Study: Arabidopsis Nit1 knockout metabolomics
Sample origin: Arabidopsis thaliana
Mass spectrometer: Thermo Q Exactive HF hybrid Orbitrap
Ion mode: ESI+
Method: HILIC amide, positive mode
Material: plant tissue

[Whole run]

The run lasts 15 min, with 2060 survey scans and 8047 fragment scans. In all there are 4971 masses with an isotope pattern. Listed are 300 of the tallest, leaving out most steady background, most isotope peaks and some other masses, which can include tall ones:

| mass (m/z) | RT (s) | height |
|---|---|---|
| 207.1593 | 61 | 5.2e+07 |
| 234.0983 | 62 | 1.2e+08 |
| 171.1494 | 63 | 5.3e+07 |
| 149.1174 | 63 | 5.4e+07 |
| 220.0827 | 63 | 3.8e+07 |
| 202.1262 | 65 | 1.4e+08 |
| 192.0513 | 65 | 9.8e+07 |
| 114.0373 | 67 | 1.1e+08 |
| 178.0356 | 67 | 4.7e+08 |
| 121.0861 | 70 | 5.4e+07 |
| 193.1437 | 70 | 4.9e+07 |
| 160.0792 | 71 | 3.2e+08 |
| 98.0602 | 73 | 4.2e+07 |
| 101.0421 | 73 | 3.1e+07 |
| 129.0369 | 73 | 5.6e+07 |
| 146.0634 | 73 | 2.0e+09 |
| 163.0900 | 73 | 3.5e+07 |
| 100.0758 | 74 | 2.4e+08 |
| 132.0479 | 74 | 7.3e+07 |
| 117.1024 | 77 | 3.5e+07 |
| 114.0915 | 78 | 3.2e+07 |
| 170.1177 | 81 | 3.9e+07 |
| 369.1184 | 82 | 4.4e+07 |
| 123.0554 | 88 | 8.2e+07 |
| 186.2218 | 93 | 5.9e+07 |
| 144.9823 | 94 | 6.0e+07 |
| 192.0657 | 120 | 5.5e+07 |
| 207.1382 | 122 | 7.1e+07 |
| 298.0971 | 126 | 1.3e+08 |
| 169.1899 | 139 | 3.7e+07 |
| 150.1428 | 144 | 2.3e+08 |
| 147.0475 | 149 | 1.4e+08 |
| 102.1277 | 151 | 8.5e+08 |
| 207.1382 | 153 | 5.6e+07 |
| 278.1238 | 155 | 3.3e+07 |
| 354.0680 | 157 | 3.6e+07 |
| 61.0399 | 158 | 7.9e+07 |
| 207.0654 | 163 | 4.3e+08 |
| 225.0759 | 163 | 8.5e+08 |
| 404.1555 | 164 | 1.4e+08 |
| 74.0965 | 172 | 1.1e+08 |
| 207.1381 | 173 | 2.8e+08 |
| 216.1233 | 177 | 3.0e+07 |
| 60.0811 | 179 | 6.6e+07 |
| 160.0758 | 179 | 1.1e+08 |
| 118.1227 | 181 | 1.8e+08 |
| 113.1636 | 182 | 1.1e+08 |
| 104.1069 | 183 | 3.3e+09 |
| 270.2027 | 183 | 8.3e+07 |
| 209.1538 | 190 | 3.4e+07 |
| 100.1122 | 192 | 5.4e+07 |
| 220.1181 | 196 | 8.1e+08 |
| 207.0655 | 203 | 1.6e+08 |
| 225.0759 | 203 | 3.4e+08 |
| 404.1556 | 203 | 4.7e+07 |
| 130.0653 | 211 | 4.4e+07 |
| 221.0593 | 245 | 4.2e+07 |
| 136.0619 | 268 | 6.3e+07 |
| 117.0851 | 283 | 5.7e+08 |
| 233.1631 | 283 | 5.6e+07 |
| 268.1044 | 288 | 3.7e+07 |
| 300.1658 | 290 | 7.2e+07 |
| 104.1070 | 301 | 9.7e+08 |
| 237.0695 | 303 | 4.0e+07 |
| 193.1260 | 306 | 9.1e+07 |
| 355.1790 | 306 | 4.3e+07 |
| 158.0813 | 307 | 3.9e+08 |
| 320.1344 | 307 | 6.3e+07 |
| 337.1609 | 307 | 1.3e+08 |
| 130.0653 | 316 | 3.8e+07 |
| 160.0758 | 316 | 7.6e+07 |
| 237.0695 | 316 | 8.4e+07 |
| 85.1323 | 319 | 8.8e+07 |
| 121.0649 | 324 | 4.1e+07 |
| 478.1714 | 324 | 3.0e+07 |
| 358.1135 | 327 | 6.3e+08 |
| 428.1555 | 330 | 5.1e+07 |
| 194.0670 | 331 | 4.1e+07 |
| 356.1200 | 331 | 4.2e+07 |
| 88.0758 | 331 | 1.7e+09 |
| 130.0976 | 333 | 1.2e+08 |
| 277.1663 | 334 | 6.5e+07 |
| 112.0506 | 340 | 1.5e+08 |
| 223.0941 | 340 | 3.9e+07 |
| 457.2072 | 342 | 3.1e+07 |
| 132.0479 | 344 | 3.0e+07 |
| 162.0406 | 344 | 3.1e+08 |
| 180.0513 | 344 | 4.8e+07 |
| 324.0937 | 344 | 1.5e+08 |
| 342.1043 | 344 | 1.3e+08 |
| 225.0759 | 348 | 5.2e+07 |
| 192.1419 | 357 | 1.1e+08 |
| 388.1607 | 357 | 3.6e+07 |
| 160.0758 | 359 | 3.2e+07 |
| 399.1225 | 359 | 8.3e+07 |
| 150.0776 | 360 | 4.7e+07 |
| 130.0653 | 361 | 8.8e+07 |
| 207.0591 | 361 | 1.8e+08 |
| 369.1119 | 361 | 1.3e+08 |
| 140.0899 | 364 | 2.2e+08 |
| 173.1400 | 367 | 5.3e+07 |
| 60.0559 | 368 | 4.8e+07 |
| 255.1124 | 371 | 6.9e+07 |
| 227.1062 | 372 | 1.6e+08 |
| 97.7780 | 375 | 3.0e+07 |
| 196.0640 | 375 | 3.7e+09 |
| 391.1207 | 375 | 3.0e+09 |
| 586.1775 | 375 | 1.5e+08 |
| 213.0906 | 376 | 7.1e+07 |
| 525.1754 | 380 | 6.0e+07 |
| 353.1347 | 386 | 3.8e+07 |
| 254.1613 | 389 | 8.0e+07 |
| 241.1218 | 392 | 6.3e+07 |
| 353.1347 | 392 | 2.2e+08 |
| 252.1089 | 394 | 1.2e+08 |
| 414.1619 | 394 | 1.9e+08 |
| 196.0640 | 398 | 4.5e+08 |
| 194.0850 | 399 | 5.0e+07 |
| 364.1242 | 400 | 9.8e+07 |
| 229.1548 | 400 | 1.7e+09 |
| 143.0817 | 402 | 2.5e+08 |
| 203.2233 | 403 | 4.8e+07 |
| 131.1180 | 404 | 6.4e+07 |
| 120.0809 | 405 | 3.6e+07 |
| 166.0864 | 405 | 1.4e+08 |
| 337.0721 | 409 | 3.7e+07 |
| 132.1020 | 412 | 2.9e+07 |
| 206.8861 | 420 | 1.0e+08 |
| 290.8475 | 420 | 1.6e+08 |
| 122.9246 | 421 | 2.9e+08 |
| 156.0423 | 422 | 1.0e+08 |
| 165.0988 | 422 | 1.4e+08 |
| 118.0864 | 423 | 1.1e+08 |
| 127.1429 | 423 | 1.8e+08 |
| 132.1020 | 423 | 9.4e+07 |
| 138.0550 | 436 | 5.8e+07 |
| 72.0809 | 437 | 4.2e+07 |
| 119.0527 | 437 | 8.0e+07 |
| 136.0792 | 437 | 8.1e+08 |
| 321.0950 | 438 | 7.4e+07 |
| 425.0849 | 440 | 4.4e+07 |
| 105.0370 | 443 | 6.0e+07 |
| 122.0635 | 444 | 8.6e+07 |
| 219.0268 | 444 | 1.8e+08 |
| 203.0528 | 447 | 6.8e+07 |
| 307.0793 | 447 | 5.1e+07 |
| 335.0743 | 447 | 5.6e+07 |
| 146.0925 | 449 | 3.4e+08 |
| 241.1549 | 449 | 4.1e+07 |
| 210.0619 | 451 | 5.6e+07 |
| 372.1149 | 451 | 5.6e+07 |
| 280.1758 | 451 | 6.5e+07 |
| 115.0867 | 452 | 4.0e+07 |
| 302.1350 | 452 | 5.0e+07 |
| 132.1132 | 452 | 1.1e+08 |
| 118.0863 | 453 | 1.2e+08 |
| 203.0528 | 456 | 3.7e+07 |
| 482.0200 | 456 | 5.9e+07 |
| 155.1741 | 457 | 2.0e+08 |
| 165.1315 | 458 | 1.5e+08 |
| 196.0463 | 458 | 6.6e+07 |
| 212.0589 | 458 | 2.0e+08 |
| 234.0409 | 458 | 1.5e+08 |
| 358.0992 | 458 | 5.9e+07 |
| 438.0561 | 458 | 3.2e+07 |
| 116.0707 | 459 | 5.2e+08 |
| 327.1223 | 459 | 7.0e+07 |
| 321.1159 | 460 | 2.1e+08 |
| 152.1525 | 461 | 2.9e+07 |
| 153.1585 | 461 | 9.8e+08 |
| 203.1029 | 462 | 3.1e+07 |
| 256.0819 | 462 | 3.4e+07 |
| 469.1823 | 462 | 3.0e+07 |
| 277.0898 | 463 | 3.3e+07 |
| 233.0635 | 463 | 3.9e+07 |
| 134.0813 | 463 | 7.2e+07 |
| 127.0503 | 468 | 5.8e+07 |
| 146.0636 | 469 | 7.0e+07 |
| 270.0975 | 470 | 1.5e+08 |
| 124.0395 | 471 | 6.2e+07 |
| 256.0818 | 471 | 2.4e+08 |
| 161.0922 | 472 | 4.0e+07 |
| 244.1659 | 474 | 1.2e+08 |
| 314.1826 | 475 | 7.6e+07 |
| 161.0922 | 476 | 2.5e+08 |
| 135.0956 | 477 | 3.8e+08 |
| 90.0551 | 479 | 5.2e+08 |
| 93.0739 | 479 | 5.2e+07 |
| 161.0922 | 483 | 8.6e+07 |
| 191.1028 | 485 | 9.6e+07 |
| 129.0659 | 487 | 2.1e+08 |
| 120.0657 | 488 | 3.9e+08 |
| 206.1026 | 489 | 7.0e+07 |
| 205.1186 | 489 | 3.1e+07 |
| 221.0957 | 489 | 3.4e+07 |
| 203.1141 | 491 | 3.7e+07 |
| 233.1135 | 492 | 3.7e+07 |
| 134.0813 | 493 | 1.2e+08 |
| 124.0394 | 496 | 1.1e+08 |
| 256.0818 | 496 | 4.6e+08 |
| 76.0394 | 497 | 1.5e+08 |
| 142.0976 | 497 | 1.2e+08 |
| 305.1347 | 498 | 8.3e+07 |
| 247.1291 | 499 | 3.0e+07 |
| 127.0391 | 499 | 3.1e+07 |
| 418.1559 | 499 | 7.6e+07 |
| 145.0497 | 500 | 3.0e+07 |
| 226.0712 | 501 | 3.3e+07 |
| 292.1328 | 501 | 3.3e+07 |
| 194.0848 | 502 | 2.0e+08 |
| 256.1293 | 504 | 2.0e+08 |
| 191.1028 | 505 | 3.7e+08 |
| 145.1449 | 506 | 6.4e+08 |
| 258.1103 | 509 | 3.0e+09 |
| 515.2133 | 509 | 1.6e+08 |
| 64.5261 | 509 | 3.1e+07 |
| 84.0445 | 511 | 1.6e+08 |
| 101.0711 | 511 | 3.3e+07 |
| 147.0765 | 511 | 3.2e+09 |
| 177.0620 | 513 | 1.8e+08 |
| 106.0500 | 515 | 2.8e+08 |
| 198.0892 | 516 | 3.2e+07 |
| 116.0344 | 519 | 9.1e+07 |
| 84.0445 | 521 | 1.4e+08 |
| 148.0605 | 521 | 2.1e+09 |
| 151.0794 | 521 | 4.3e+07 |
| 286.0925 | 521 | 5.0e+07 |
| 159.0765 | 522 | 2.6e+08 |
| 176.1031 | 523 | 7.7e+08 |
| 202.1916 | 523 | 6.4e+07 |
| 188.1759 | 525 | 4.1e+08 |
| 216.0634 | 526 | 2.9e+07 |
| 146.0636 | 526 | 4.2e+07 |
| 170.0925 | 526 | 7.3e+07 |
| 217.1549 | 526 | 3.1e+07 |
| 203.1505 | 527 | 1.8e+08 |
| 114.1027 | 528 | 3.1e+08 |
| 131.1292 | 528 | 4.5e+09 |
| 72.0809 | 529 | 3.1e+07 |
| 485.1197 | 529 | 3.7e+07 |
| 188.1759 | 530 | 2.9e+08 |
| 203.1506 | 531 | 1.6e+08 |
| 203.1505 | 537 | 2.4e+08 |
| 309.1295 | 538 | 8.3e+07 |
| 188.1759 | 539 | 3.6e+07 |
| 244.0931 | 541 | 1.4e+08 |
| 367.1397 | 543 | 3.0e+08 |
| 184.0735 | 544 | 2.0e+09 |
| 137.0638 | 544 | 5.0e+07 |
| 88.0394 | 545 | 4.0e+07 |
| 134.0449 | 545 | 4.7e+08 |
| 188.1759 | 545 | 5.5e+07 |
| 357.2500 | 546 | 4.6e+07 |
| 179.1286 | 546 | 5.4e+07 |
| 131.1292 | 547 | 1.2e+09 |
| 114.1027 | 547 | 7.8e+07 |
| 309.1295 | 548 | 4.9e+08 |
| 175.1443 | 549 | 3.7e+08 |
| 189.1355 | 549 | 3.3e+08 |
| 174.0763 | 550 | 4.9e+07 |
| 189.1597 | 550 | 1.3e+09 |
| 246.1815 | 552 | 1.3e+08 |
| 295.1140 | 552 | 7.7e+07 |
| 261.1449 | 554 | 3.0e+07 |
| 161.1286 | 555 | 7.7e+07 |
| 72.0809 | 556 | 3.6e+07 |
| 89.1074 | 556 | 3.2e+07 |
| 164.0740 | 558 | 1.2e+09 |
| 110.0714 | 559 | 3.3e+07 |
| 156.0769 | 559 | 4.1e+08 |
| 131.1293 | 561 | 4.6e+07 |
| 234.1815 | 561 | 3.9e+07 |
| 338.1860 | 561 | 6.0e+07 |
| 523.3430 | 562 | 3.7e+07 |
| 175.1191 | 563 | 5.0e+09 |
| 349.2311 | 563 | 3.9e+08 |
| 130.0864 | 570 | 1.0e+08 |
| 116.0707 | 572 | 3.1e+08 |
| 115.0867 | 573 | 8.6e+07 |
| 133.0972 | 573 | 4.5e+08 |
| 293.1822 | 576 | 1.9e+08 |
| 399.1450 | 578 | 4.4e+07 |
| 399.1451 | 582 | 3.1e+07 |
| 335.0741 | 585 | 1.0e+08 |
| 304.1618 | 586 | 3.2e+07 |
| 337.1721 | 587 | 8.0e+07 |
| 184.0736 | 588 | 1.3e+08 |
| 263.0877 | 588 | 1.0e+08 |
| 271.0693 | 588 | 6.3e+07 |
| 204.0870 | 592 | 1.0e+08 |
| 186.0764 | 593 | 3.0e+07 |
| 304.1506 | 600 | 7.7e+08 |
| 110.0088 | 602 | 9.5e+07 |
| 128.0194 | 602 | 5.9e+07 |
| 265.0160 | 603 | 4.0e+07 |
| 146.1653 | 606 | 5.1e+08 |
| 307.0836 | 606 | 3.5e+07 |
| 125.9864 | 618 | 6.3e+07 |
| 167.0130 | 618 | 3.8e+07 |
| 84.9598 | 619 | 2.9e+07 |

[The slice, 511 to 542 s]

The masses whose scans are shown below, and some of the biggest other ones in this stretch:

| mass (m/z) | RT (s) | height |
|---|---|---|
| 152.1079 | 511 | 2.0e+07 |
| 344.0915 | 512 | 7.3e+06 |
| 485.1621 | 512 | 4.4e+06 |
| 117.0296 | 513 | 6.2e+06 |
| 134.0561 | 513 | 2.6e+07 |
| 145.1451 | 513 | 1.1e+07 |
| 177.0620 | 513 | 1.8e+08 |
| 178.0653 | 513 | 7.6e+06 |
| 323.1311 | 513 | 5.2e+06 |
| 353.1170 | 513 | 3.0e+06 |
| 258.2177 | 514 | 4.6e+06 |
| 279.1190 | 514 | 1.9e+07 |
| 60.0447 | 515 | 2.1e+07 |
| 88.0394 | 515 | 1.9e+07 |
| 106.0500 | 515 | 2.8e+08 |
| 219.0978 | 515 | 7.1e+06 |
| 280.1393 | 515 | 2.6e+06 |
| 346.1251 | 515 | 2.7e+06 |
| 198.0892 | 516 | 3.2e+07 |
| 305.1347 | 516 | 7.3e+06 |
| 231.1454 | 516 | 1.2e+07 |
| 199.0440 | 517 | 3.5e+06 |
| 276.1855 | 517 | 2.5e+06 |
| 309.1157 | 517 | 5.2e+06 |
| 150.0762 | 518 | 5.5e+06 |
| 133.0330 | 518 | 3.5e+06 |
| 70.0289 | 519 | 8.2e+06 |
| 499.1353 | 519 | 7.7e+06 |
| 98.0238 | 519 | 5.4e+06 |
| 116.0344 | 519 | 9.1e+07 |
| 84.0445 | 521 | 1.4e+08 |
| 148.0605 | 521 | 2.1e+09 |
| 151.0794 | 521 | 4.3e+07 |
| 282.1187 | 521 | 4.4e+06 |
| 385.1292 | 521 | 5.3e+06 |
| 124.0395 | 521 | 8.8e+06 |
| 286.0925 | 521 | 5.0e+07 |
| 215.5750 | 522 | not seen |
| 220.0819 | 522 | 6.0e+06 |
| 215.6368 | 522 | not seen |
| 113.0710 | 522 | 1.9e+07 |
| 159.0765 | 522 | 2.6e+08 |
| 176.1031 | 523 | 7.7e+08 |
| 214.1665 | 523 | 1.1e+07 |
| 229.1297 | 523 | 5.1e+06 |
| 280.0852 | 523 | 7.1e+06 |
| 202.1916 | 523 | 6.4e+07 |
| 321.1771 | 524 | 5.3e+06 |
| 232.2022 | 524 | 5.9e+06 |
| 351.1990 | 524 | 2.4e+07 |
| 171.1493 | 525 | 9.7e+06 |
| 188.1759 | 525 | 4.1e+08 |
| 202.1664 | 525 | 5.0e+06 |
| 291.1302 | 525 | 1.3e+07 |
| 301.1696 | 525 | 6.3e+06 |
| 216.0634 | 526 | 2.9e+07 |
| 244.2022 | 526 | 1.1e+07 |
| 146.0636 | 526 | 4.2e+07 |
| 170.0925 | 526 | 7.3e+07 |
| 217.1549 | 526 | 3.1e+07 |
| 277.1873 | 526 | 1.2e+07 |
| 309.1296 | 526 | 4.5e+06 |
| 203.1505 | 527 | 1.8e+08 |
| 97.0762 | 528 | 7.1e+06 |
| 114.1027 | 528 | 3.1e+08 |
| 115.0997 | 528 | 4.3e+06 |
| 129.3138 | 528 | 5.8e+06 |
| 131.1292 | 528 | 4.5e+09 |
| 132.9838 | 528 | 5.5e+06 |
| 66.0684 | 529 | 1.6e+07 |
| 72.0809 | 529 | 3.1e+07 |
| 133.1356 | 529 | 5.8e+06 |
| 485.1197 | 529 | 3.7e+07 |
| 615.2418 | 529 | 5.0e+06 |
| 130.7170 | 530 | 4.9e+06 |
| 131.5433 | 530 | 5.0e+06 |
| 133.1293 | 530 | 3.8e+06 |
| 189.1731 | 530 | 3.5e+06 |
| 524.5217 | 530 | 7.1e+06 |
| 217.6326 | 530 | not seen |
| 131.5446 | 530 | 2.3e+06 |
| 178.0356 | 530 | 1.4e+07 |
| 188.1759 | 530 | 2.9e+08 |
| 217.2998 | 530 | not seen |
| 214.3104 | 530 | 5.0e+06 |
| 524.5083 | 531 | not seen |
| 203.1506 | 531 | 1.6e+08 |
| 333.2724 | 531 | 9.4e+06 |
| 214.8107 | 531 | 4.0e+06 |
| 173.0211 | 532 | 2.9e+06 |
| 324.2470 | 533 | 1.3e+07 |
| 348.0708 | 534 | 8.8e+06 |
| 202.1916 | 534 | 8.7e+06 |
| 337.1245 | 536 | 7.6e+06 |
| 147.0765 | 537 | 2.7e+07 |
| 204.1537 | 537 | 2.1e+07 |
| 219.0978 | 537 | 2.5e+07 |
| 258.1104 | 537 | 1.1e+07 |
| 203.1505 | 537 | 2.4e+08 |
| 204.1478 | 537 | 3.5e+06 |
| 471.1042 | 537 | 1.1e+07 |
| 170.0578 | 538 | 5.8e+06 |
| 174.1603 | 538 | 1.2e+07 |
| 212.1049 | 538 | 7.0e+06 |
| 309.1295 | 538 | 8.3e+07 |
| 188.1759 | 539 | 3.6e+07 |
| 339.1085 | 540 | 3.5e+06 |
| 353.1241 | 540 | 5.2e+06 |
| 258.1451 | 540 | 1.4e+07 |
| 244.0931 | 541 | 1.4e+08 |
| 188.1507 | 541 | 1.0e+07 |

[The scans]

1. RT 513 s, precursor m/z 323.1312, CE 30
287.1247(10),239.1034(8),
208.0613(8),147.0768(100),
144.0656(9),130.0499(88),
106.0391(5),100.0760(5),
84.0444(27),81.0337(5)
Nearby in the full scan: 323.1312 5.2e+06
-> By mass alone: 147.0768 C5H11N2O3+, 144.0656 C6H10NO3+, 130.0499 C5H8NO3+, 100.0760 C5H10NO+, 84.0444 C4H6NO+, 81.0337 C5H5O+.

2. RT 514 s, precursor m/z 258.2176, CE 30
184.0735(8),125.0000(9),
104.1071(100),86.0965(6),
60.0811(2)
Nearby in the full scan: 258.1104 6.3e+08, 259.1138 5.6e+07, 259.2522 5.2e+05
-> Ranked ion formulas (unconfirmed): C13H28N3O2+ 0.30. By mass alone: 104.1071 C5H14NO+, 86.0965 C5H12N+. The spectrum may be mixed.

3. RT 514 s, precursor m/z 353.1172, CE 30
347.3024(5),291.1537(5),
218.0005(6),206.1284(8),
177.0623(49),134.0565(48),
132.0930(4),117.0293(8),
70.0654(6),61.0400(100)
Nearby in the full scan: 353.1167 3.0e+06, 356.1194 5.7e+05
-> The ion is C8H17N8O8+. Class: Carboxylic acids and derivatives.
Fragment ions:
  117.0293 = C3H5N2O3+
  134.0565 = C3H8N3O3+
  177.0623 = C4H9N4O4+

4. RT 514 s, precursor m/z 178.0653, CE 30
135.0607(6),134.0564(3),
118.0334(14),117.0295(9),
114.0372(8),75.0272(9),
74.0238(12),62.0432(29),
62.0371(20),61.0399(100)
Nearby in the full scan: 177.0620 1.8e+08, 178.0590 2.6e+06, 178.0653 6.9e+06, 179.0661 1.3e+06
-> Likely Allantoic acid, NC(=O)NC(NC(N)=O)C(=O)O (C4H8N4O4, [M+H]+). Class: Carboxylic acids and derivatives. What was isolated is the M+1 isotope of that ion.

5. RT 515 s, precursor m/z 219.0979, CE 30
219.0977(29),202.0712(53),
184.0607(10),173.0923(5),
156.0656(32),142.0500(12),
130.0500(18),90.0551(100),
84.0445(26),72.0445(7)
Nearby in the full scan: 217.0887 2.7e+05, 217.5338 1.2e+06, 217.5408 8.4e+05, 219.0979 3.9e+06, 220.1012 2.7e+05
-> Likely gamma-glutamyl-beta-alanine, NC(CCC(=O)NCCC(=O)O)C(=O)O (C8H14N2O5, [M+H]+). Class: Carboxylic acids and derivatives.
Possible structures for C8H14N2O5 [M+H]+ (probability):
  gamma-glutamyl-beta-alanine, NC(CCC(=O)NCCC(=O)O)C(=O)O: 0.78
  CC(NC(=O)CCC(N)C(=O)O)C(=O)O: 0.04
  other: 0.18
Fragment ions:
  72.0445 = C3H6NO+
  84.0445 = C4H6NO+
  90.0551 = C3H8NO2+
  130.0500 = C5H8NO3+ (C3H7NO2 lost)
  142.0500 = C6H8NO3+ (C2H7NO2 lost)
  156.0656 = C7H10NO3+ (CH5NO2 lost)
  173.0923 = C7H13N2O3+ (CH2O2 lost)
  184.0607 = C8H10NO4+ (H2O + NH3 lost)
  202.0712 = C8H12NO5+ (NH3 lost)
  219.0977 = C8H15N2O5+ (precursor)

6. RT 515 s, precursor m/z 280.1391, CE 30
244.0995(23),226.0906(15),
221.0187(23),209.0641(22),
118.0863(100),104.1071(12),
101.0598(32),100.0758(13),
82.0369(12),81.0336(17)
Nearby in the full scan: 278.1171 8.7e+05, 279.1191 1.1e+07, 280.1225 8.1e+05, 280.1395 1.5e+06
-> Ranked ion formulas (unconfirmed): C11H22NO7+ 0.17. Precursor loses C6H10O5 to 118.0863, C6H8O6 to 104.1071, C6H12O6 to 100.0758. By mass alone: 118.0863 C5H12NO2+, 104.1071 C5H14NO+, 101.0598 C5H9O2+, 100.0758 C5H10NO+.

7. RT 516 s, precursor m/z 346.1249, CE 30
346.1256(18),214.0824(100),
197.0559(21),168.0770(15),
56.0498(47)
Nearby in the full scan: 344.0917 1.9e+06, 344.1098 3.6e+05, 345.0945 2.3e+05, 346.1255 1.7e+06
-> Tentatively 3-(3-amino-3-carboxypropyl)uridine, NC(CCn1c(=O)ccn(C2OC(CO)C(O)C2O)c1=O)C(=O)O (C13H19N3O8, [M+H]+).
Possible structures for C13H19N3O8 [M+H]+ (probability):
  3-(3-amino-3-carboxypropyl)uridine, NC(CCn1c(=O)ccn(C2OC(CO)C(O)C2O)c1=O)C(=O)O: 0.66
  other: 0.34
Fragment ions:
  56.0498 = C3H6N+
  168.0770 = C7H10N3O2+
  197.0559 = C8H9N2O4+
  214.0824 = C8H12N3O4+
  346.1256 = C13H20N3O8+ (precursor)

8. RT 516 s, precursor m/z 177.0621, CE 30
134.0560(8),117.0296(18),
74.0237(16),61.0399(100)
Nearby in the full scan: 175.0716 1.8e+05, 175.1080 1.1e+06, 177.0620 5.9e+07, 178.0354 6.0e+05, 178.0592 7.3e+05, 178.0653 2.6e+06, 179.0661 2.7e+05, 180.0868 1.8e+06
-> C4H8N4O4, seen as [M+H]+; assigned to Allantoic acid, NC(=O)NC(NC(N)=O)C(=O)O. Class: Carboxylic acids and derivatives.
Possible structures for C4H8N4O4 [M+H]+ (probability):
  Allantoic acid, NC(=O)NC(NC(N)=O)C(=O)O: 0.90
  other: 0.10
Fragment ions:
  74.0237 = C2H4NO2+
  117.0296 = C3H5N2O3+ (CH4N2O lost)
  134.0560 = C3H8N3O3+ (HNCO lost)

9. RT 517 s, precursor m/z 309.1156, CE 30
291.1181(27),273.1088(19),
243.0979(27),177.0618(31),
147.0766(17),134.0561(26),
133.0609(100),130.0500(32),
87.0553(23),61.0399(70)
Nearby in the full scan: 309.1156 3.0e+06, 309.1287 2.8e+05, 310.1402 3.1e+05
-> By mass alone: 147.0766 C5H11N2O3+, 130.0500 C5H8NO3+, 87.0553 C3H7N2O+.

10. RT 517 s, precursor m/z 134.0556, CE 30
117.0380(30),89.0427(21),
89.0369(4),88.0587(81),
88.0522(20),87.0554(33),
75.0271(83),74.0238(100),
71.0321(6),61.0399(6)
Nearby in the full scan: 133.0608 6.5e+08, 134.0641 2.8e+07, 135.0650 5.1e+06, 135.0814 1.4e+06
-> By mass alone: 87.0554 C3H7N2O+, 74.0238 C2H4NO2+. The spectrum may be mixed.

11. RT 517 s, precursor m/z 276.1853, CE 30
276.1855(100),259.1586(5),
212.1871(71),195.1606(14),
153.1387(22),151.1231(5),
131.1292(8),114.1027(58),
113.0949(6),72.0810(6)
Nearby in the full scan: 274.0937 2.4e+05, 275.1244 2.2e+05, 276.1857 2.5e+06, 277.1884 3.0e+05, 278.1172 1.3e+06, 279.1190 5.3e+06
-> Tentative composition C11H26N5OS+.
Fragment ions:
  72.0810 = C4H10N+
  114.1027 = C5H12N3+
  131.1292 = C5H15N4+
  151.1231 = C9H15N2+
  153.1387 = C9H17N2+
  195.1606 = C10H19N4+
  212.1871 = C10H22N5+ (CH4OS lost)
  259.1586 = C11H23N4OS+ (NH3 lost)
  276.1855 = C11H26N5OS+ (precursor)

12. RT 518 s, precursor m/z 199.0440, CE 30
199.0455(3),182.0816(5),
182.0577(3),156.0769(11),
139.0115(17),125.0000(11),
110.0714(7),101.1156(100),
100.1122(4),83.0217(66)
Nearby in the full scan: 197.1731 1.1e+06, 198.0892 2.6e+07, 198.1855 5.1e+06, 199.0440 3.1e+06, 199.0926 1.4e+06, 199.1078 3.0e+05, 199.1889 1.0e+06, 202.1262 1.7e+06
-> The ion is C4H8N4NaO4+.

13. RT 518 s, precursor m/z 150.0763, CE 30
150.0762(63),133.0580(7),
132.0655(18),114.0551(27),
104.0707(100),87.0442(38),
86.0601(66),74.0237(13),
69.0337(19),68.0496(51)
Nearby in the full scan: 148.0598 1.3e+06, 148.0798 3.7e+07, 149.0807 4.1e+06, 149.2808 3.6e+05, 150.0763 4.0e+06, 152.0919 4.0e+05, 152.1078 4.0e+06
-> Tentatively NC(CC(O)CO)C(=O)O (C5H11NO4, [M+H]+). Class: Carboxylic acids and derivatives.
Possible structures for C5H11NO4 [M+H]+ (probability):
  NC(CC(O)CO)C(=O)O: 0.66
  2-amino-4,4-dihydroxy-3-methylbutanoic acid, CC(C(O)O)C(N)C(=O)O: 0.06
  other: 0.28
Fragment ions:
  68.0496 = C4H6N+
  69.0337 = C4H5O+
  74.0237 = C2H4NO2+ (C3H8O2 lost)
  86.0601 = C4H8NO+ (CH2O2 + H2O lost)
  87.0442 = C4H7O2+ (CH5NO2 lost)
  104.0707 = C4H10NO2+ (CH2O2 lost)
  114.0551 = C5H8NO2+ (2 H2O lost)
  132.0655 = C5H10NO3+ (H2O lost)
  150.0762 = C5H12NO4+ (precursor)

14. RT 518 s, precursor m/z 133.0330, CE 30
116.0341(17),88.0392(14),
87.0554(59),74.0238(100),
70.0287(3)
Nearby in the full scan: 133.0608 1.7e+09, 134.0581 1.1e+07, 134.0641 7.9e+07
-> No annotation. The spectrum may be mixed.

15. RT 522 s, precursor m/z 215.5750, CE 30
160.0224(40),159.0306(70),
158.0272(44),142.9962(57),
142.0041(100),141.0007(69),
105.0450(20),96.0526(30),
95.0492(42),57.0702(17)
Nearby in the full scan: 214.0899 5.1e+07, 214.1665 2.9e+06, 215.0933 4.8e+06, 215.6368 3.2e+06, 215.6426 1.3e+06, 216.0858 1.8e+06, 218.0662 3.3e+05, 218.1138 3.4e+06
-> No confident match or formula.

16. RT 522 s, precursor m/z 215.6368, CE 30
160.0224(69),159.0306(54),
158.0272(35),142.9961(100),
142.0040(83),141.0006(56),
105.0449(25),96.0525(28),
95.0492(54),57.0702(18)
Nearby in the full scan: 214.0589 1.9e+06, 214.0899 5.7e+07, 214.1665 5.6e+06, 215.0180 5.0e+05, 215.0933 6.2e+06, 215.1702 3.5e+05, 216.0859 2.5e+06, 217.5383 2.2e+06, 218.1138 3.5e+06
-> Not annotated.

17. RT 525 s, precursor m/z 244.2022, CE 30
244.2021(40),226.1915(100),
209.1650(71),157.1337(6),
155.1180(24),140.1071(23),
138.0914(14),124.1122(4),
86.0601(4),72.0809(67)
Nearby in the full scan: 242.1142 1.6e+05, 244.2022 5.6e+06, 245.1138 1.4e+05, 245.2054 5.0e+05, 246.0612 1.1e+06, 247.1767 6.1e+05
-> C12H26N3O2+; most likely C12H25N3O2 as [M+H]+. No structure assigned.
Fragment ions:
  72.0809 = C4H10N+
  86.0601 = C4H8NO+
  124.1122 = C8H14N+
  140.1071 = C8H14NO+
  155.1180 = C8H15N2O+ (C4H11NO lost)
  157.1337 = C8H17N2O+ (C4H9NO lost)
  209.1650 = C12H21N2O+ (H2O + NH3 lost)
  226.1915 = C12H24N3O+ (H2O lost)
  244.2021 = C12H26N3O2+ (precursor)

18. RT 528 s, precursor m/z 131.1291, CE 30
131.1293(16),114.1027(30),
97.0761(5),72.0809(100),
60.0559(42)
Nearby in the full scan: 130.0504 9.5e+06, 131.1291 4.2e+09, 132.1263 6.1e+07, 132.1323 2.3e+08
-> Tentatively Agmatine, N=C(N)NCCCCN (C5H14N4, [M+H]+). Class: Organonitrogen compounds.
Possible structures for C5H14N4 [M+H]+ (probability):
  Agmatine, N=C(N)NCCCCN: 0.58
  other: 0.42
Fragment ions:
  72.0809 = C4H10N+ (CH5N3 lost)
  114.1027 = C5H12N3+ (NH3 lost)
  131.1293 = C5H15N4+ (precursor)

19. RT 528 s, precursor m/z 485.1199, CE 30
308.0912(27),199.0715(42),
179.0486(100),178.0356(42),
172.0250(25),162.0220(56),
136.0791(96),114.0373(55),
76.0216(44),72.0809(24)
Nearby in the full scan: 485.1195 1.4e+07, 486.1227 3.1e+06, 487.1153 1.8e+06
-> [M+H]+ of C16H28N4O7S3; a weak lead is Sulforaphane-glutathione, C[S+]([O-])CCCCN=C(S)SCC(NC(=O)CCC(N)C(=O)O)C(=O)NCC(=O)O or something close to it. Class: Carboxylic acids and derivatives.
Fragment ions:
  72.0809 = C4H10N+
  76.0216 = C2H6NS+
  114.0373 = C5H8NS+
  136.0791 = C5H14NOS+
  162.0220 = C5H8NO3S+
  199.0715 = C8H11N2O4+
  308.0912 = C10H18N3O6S+

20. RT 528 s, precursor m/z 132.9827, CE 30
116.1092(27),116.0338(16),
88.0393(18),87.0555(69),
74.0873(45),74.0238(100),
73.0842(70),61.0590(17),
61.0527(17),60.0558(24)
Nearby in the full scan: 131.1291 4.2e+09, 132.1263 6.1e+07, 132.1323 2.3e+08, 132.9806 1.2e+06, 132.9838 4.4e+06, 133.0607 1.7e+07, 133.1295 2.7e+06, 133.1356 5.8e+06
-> No confident match or formula. The spectrum may be mixed.

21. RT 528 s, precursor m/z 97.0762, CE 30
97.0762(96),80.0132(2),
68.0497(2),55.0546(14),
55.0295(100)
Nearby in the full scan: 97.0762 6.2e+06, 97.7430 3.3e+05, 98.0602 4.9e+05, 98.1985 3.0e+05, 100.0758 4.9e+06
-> Tentatively Pyrrolidine-1-carbonitrile, N#CN1CCCC1 (C5H8N2, [M+H]+).
Possible structures for C5H8N2 [M+H]+ (probability):
  Pyrrolidine-1-carbonitrile, N#CN1CCCC1: 0.56
  3-methylazetidine-1-carbonitrile, CC1CN(C#N)C1: 0.12
  other: 0.32
Fragment ions:
  55.0295 = C2H3N2+ (C3H6 lost)
  55.0546 = C4H7+ (CH2N2 lost)
  97.0762 = C5H9N2+ (precursor)

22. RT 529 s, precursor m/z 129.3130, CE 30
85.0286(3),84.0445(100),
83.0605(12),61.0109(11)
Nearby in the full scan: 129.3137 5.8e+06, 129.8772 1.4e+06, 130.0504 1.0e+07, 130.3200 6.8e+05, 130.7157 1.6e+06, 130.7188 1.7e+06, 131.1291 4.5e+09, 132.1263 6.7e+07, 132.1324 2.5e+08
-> Not annotated.

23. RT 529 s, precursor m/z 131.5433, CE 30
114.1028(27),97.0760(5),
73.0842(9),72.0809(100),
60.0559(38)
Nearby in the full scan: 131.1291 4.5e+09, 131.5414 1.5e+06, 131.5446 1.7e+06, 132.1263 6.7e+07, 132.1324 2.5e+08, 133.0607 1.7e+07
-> No annotation. The spectrum may be mixed.

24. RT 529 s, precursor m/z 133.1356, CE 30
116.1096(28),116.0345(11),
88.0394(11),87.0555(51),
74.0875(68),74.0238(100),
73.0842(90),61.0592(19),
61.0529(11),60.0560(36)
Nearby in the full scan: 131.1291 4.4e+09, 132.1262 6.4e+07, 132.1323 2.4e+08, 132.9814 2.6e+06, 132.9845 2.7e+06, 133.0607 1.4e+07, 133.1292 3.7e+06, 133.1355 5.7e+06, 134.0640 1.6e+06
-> Unknown. The spectrum may be mixed.

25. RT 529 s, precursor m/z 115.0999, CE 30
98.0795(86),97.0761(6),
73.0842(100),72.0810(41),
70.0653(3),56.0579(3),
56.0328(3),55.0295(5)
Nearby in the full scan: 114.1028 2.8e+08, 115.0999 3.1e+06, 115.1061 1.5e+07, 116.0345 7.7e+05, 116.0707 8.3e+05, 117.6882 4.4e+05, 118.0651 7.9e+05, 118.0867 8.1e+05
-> By mass alone: 72.0810 C4H10N+, 55.0295 C2H3N2+. The spectrum may be mixed.

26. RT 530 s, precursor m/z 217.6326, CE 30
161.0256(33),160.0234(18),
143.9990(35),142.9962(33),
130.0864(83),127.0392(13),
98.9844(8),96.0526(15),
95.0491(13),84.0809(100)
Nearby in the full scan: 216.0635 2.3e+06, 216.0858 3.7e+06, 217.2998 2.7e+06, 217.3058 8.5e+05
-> Unassigned.

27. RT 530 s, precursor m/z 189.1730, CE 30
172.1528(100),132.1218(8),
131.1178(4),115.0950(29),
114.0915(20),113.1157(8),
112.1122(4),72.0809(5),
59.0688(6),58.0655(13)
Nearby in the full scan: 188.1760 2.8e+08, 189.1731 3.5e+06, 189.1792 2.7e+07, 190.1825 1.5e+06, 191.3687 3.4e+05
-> By mass alone: 114.0915 C6H12NO+, 58.0655 C3H8N+. The spectrum may be mixed.

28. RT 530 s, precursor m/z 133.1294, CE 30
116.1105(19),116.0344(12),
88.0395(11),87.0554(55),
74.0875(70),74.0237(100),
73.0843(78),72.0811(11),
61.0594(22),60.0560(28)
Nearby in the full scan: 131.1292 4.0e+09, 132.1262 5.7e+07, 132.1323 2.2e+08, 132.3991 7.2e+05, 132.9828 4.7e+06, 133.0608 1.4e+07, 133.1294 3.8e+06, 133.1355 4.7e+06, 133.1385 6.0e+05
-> No annotation. The spectrum may be mixed.

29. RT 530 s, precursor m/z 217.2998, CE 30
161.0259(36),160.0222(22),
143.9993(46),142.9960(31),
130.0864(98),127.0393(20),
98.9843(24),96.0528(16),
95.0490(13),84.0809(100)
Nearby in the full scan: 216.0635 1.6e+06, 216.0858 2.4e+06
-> No annotation.

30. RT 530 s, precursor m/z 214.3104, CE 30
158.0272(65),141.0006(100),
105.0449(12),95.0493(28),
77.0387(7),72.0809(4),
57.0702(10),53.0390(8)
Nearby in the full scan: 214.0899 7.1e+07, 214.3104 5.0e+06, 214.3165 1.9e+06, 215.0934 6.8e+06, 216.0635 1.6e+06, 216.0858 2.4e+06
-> No confident match or formula. The spectrum may be mixed.

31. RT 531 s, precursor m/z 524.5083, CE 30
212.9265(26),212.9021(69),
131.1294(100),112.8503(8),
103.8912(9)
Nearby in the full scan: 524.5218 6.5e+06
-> Likely inorganic or metal-containing ion.

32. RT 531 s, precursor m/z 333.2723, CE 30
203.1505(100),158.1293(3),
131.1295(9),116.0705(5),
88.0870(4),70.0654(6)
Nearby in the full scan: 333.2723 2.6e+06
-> By mass alone: 131.1295 C5H15N4+, 70.0654 C4H8N+.

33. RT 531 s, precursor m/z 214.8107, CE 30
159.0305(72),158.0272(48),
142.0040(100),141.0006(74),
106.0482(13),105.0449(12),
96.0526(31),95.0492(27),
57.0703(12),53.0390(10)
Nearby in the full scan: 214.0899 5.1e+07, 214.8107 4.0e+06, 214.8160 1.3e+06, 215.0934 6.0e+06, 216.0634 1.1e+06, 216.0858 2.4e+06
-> No annotation. The spectrum may be mixed.

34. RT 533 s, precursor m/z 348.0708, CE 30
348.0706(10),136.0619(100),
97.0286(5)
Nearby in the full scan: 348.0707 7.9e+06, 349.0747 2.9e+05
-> [M+H]+ of C10H14N5O7P; probably adenosine 5'-monophosphate, Nc1ncnc2c1ncn2C1OC(COP(=O)(O)O)C(O)C1O or a near isomer.
Possible structures for C10H14N5O7P [M+H]+ (probability):
  adenosine 5'-monophosphate, Nc1ncnc2c1ncn2C1OC(COP(=O)(O)O)C(O)C1O: 0.48
  2'-Adenylic acid, Nc1ncnc2c1ncn2C1OC(CO)C(O)C1OP(=O)(O)O: 0.06
  7-(5-O-phosphono-ribofuranosyl)-7H-purin-2-amine, N=c1nc2ncn(C3OC(COP(=O)(O)O)C(O)C3O)c2c[nH]1: 0.04
  3'-AMP, Nc1ncnc2c1ncn2C1OC(CO)C(OP(=O)(O)O)C1O: 0.04
  other: 0.38
Fragment ions:
  97.0286 = C5H5O2+
  136.0619 = C5H6N5+
  348.0706 = C10H15N5O7P+ (precursor)

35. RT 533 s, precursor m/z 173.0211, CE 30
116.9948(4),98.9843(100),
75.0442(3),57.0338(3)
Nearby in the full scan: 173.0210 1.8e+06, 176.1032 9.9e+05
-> Tentatively Glycerol 3-phosphate, O=P(O)(O)OCC(O)CO (C3H9O6P, [M+H]+).
Possible structures for C3H9O6P [M+H]+ (probability):
  Glycerol 3-phosphate, O=P(O)(O)OCC(O)CO: 0.52
  Glycerol 2-phosphate, O=P(O)(O)OC(CO)CO: 0.13
  other: 0.35
Fragment ions:
  98.9843 = H4O4P+ (C3H6O2 lost)
  116.9948 = H6O5P+ (C3H4O lost)

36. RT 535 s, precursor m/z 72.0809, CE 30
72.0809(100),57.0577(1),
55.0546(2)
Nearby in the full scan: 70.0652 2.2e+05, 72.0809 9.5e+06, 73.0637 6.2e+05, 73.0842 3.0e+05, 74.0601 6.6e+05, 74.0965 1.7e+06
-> Elutes with scan 18, which has this ion among its fragments, so it may be a piece broken off in the ion source. Without that clue: The ion is C4H10N+. Possibly formed in the source.
Fragment ions:
  55.0546 = C4H7+ (NH3 lost)
  72.0809 = C4H10N+ (precursor)

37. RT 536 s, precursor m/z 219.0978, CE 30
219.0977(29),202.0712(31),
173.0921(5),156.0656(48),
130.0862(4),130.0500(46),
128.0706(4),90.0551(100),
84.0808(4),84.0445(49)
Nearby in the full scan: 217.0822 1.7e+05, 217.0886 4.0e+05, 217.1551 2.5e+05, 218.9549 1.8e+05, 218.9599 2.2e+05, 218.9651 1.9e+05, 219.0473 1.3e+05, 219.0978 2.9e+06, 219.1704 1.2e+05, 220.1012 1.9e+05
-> Likely gamma-glutamyl-beta-alanine, NC(CCC(=O)NCCC(=O)O)C(=O)O (C8H14N2O5, [M+H]+). Class: Carboxylic acids and derivatives.
Possible structures for C8H14N2O5 [M+H]+ (probability):
  gamma-glutamyl-beta-alanine, NC(CCC(=O)NCCC(=O)O)C(=O)O: 0.78
  CC(NC(=O)CCC(N)C(=O)O)C(=O)O: 0.04
  other: 0.18
Fragment ions:
  84.0445 = C4H6NO+
  90.0551 = C3H8NO2+
  130.0500 = C5H8NO3+ (C3H7NO2 lost)
  130.0862 = C6H12NO2+ (C2H3NO3 lost)
  156.0656 = C7H10NO3+ (CH5NO2 lost)
  173.0921 = C7H13N2O3+ (CH2O2 lost)
  202.0712 = C8H12NO5+ (NH3 lost)
  219.0977 = C8H15N2O5+ (precursor)

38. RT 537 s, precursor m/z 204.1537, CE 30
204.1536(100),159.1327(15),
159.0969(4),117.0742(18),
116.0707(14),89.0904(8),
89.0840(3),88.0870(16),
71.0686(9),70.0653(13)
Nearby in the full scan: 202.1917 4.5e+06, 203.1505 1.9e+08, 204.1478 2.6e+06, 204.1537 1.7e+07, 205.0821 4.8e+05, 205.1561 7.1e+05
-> The ion is C8H19N4O2+. What was isolated is the M+1 isotope of that ion.

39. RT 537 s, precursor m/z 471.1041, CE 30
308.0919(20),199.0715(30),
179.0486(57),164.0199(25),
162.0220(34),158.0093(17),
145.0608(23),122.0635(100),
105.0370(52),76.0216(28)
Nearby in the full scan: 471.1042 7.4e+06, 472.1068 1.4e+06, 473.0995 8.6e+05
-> [M+H]+ of C15H26N4O7S3; a weak lead is Iberin-glutathione, C[S+]([O-])CCCN=C(S)SCC(NC(=O)CCC(N)C(=O)O)C(=O)NCC(=O)O or something close to it. Class: Carboxylic acids and derivatives.
Possible structures for C15H26N4O7S3 [M+H]+ (probability):
  Iberin-glutathione, C[S+]([O-])CCCN=C(S)SCC(NC(=O)CCC(N)C(=O)O)C(=O)NCC(=O)O: 0.38
  other: 0.62
Fragment ions:
  76.0216 = C2H6NS+
  105.0370 = C4H9OS+
  122.0635 = C4H12NOS+
  145.0608 = C5H9N2O3+
  162.0220 = C5H8NO3S+
  199.0715 = C8H11N2O4+

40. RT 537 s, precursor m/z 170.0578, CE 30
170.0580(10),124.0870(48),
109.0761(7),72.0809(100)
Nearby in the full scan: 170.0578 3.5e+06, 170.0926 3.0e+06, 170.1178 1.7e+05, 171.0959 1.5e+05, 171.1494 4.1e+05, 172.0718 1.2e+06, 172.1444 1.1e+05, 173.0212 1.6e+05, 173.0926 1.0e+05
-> Likely Demanyl phosphate, CN(C)CCOP(=O)(O)O (C4H12NO4P, [M+H]+). Class: Organic phosphoric acids and derivatives.
Possible structures for C4H12NO4P [M+H]+ (probability):
  Demanyl phosphate, CN(C)CCOP(=O)(O)O: 0.80
  other: 0.20
Fragment ions:
  72.0809 = C4H10N+ (*CCN(C)C)
  170.0580 = C4H13NO4P+ (precursor)

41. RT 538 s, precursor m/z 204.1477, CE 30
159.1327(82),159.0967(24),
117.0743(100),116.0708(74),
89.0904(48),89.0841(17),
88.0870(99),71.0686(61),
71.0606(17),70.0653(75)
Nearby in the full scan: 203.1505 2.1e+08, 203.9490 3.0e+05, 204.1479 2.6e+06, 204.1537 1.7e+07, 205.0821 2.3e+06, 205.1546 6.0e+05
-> By mass alone: 88.0870 C3H10N3+, 71.0606 C3H7N2+, 70.0653 C4H8N+. The spectrum may be mixed.

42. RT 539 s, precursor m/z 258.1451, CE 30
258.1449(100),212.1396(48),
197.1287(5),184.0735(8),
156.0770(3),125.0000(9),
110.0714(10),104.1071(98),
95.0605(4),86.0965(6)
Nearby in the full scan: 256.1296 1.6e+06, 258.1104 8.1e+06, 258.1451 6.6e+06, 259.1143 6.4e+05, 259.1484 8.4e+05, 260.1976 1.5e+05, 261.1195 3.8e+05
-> Tentative composition C11H20N3O4+. The spectrum may be mixed.
Fragment ions:
  86.0965 = C5H12N+
  95.0605 = C5H7N2+
  104.1071 = C5H14NO+
  110.0714 = C5H8N3+
  197.1287 = C10H17N2O2+ (CH3NO2 lost)
  212.1396 = C10H18N3O2+ (CH2O2 lost)
  258.1449 = C11H20N3O4+ (precursor)

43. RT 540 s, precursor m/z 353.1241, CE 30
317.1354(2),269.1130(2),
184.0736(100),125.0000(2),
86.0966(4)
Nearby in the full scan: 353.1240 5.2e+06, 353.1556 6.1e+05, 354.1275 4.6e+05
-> Ranked ion formulas (unconfirmed): C9H27N2O8P2+ 0.09.

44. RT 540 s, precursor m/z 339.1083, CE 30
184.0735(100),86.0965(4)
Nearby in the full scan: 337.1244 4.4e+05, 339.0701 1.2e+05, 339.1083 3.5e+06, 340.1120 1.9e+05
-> Likely Demanyl phosphate, CN(C)CCOP(=O)(O)O (C4H12NO4P, [2M+H]+). Class: Organic phosphoric acids and derivatives. Another ion of the same compound would help confirm this.
Fragment ions:
  184.0735 = C5H15NO4P+

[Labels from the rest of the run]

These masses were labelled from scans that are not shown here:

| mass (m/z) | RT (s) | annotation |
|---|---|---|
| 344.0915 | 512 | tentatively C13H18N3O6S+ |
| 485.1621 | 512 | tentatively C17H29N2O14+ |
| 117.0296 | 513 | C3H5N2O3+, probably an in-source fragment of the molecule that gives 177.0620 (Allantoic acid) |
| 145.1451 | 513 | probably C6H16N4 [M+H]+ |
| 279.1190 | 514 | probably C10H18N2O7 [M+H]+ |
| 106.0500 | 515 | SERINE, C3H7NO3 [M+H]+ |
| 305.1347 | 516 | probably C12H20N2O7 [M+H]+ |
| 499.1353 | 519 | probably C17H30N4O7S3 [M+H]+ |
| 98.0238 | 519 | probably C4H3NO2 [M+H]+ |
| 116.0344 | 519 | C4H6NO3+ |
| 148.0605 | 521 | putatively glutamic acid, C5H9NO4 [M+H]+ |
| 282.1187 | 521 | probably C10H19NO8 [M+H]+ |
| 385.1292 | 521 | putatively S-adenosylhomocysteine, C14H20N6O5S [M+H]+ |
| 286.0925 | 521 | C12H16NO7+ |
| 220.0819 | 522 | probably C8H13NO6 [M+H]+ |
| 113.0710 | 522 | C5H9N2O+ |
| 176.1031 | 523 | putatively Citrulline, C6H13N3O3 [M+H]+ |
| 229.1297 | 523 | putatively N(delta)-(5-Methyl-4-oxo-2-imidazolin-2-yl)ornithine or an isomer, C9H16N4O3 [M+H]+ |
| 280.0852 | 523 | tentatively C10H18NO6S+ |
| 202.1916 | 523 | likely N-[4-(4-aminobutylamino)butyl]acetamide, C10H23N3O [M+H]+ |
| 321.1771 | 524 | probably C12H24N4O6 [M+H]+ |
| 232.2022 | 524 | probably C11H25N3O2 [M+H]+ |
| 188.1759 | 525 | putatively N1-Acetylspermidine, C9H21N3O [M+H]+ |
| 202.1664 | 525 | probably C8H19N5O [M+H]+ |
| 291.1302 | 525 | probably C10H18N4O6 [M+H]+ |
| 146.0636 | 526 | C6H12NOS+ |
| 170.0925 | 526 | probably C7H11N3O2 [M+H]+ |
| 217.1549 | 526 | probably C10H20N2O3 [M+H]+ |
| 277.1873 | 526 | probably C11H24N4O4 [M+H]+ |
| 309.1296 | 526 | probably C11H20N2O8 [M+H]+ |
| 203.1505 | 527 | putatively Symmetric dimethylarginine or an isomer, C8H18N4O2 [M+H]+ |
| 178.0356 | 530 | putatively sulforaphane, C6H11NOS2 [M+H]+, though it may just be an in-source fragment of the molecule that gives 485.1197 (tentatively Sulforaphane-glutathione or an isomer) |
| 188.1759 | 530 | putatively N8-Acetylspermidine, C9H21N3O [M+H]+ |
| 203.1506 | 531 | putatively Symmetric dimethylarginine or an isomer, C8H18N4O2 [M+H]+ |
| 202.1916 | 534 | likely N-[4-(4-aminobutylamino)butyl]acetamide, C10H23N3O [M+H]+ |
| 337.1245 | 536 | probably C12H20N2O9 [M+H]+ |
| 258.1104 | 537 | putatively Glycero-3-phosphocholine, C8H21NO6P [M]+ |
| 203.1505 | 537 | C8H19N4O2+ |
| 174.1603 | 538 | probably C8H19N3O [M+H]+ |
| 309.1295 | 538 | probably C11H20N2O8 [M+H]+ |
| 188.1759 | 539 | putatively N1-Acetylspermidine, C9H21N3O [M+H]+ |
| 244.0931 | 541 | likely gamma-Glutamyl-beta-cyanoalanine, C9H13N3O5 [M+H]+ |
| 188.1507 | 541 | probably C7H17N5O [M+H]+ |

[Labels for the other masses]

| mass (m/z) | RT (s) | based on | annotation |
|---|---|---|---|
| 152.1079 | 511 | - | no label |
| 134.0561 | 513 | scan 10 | no label |
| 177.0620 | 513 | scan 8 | Allantoic acid, C4H8N4O4 [M+H]+ |
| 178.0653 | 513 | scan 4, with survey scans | probably an isotope peak of 177.0620 |
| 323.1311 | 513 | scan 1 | no label |
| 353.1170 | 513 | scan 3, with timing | probably [2M+H]+ of the molecule that gives 177.0620 (Allantoic acid) |
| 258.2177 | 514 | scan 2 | no label |
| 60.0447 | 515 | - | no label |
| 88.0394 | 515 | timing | probably [M+H-H2O]+ of the molecule that gives 106.0500 (SERINE) |
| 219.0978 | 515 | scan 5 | likely gamma-glutamyl-beta-alanine, C8H14N2O5 [M+H]+ |
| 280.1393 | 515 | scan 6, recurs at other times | no label (perhaps background, or a peak's tail) |
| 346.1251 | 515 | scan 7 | tentatively 3-(3-amino-3-carboxypropyl)uridine, C13H19N3O8 [M+H]+ |
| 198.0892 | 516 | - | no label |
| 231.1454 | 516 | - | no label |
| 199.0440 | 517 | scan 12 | probably C4H8N4NaO4+ |
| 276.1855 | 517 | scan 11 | tentatively C11H26N5OS+ |
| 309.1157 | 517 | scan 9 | no label |
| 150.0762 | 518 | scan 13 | tentatively NC(CC(O)CO)C(=O)O, C5H11NO4 [M+H]+ |
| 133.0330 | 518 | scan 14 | no label |
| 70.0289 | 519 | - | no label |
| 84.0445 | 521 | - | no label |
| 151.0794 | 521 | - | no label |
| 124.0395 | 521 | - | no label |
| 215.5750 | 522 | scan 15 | no label |
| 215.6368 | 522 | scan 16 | no label |
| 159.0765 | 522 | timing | probably [M+H-NH3]+ of the molecule that gives 176.1031 (putatively Citrulline) |
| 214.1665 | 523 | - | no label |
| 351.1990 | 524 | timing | probably [2M+H]+ of the molecule that gives 176.1031 (putatively Citrulline) |
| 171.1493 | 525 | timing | probably [M+H-NH3]+ of the molecule that gives 188.1759 (putatively N1-Acetylspermidine) |
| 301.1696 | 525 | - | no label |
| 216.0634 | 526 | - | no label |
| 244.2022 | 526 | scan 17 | probably C12H25N3O2 [M+H]+ |
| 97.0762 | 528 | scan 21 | tentatively Pyrrolidine-1-carbonitrile, C5H8N2 [M+H]+ |
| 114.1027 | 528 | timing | probably [M+H-NH3]+ of the molecule that gives 131.1292 (tentatively Agmatine) |
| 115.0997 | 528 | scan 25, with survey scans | probably an isotope peak of 114.1027 |
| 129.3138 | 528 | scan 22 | no label |
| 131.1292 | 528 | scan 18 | tentatively Agmatine, C5H14N4 [M+H]+ |
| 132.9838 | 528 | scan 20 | no label |
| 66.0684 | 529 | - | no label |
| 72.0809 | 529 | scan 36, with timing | C4H10N+, probably an in-source fragment of the molecule that gives 131.1292 (tentatively Agmatine) |
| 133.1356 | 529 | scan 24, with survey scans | probably an isotope peak of 131.1292 |
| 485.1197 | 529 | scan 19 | tentatively Sulforaphane-glutathione or an isomer, C16H28N4O7S3 [M+H]+ |
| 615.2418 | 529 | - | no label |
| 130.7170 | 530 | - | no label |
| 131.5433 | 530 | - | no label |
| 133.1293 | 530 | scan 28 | no label |
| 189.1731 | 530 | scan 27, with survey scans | probably an isotope peak of 188.1759 |
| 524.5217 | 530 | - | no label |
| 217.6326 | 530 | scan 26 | no label |
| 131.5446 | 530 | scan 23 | no label |
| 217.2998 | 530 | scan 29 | no label |
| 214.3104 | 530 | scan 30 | no label |
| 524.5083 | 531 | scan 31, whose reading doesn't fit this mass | no label |
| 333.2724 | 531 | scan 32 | no label |
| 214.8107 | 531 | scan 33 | no label |
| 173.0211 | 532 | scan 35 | tentatively Glycerol 3-phosphate, C3H9O6P [M+H]+ |
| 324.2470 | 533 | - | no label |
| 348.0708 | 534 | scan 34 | likely adenosine 5'-monophosphate or an isomer, C10H14N5O7P [M+H]+ |
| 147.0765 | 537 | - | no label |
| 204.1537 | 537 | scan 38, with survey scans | probably an isotope peak of 203.1505 |
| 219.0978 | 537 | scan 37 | likely gamma-glutamyl-beta-alanine, C8H14N2O5 [M+H]+ |
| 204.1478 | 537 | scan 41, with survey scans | probably an isotope peak of 203.1505 |
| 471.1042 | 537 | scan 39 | tentatively Iberin-glutathione or an isomer, C15H26N4O7S3 [M+H]+ |
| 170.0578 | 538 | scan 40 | likely Demanyl phosphate, C4H12NO4P [M+H]+ |
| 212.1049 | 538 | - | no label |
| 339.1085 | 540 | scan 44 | likely Demanyl phosphate, C4H12NO4P [2M+H]+ |
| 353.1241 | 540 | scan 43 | no label |
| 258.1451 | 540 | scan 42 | tentatively C11H20N3O4+ (the spectrum may be mixed) |

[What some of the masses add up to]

- At 513 s, 3 masses probably come from one molecule, Allantoic acid (C4H8N4O4): 177.0620 [M+H]+, 353.1170 [2M+H]+ and 117.0296 fragment.
- At 515 s, 2 masses probably come from one molecule, SERINE (C3H7NO3): 106.0500 [M+H]+ and 88.0394 [M+H-H2O]+.
- At 523 s, 3 masses probably come from one molecule, putatively Citrulline (C6H13N3O3): 176.1031 [M+H]+, 351.1990 [2M+H]+ and 159.0765 [M+H-NH3]+.
- At 525 s, 2 masses probably come from one molecule, putatively N1-Acetylspermidine (C9H21N3O): 188.1759 [M+H]+ and 171.1493 [M+H-NH3]+.
- At 528 s, 3 masses probably come from one molecule, tentatively Agmatine (C5H14N4): 131.1292 [M+H]+, 114.1027 [M+H-NH3]+ and 72.0809 fragment.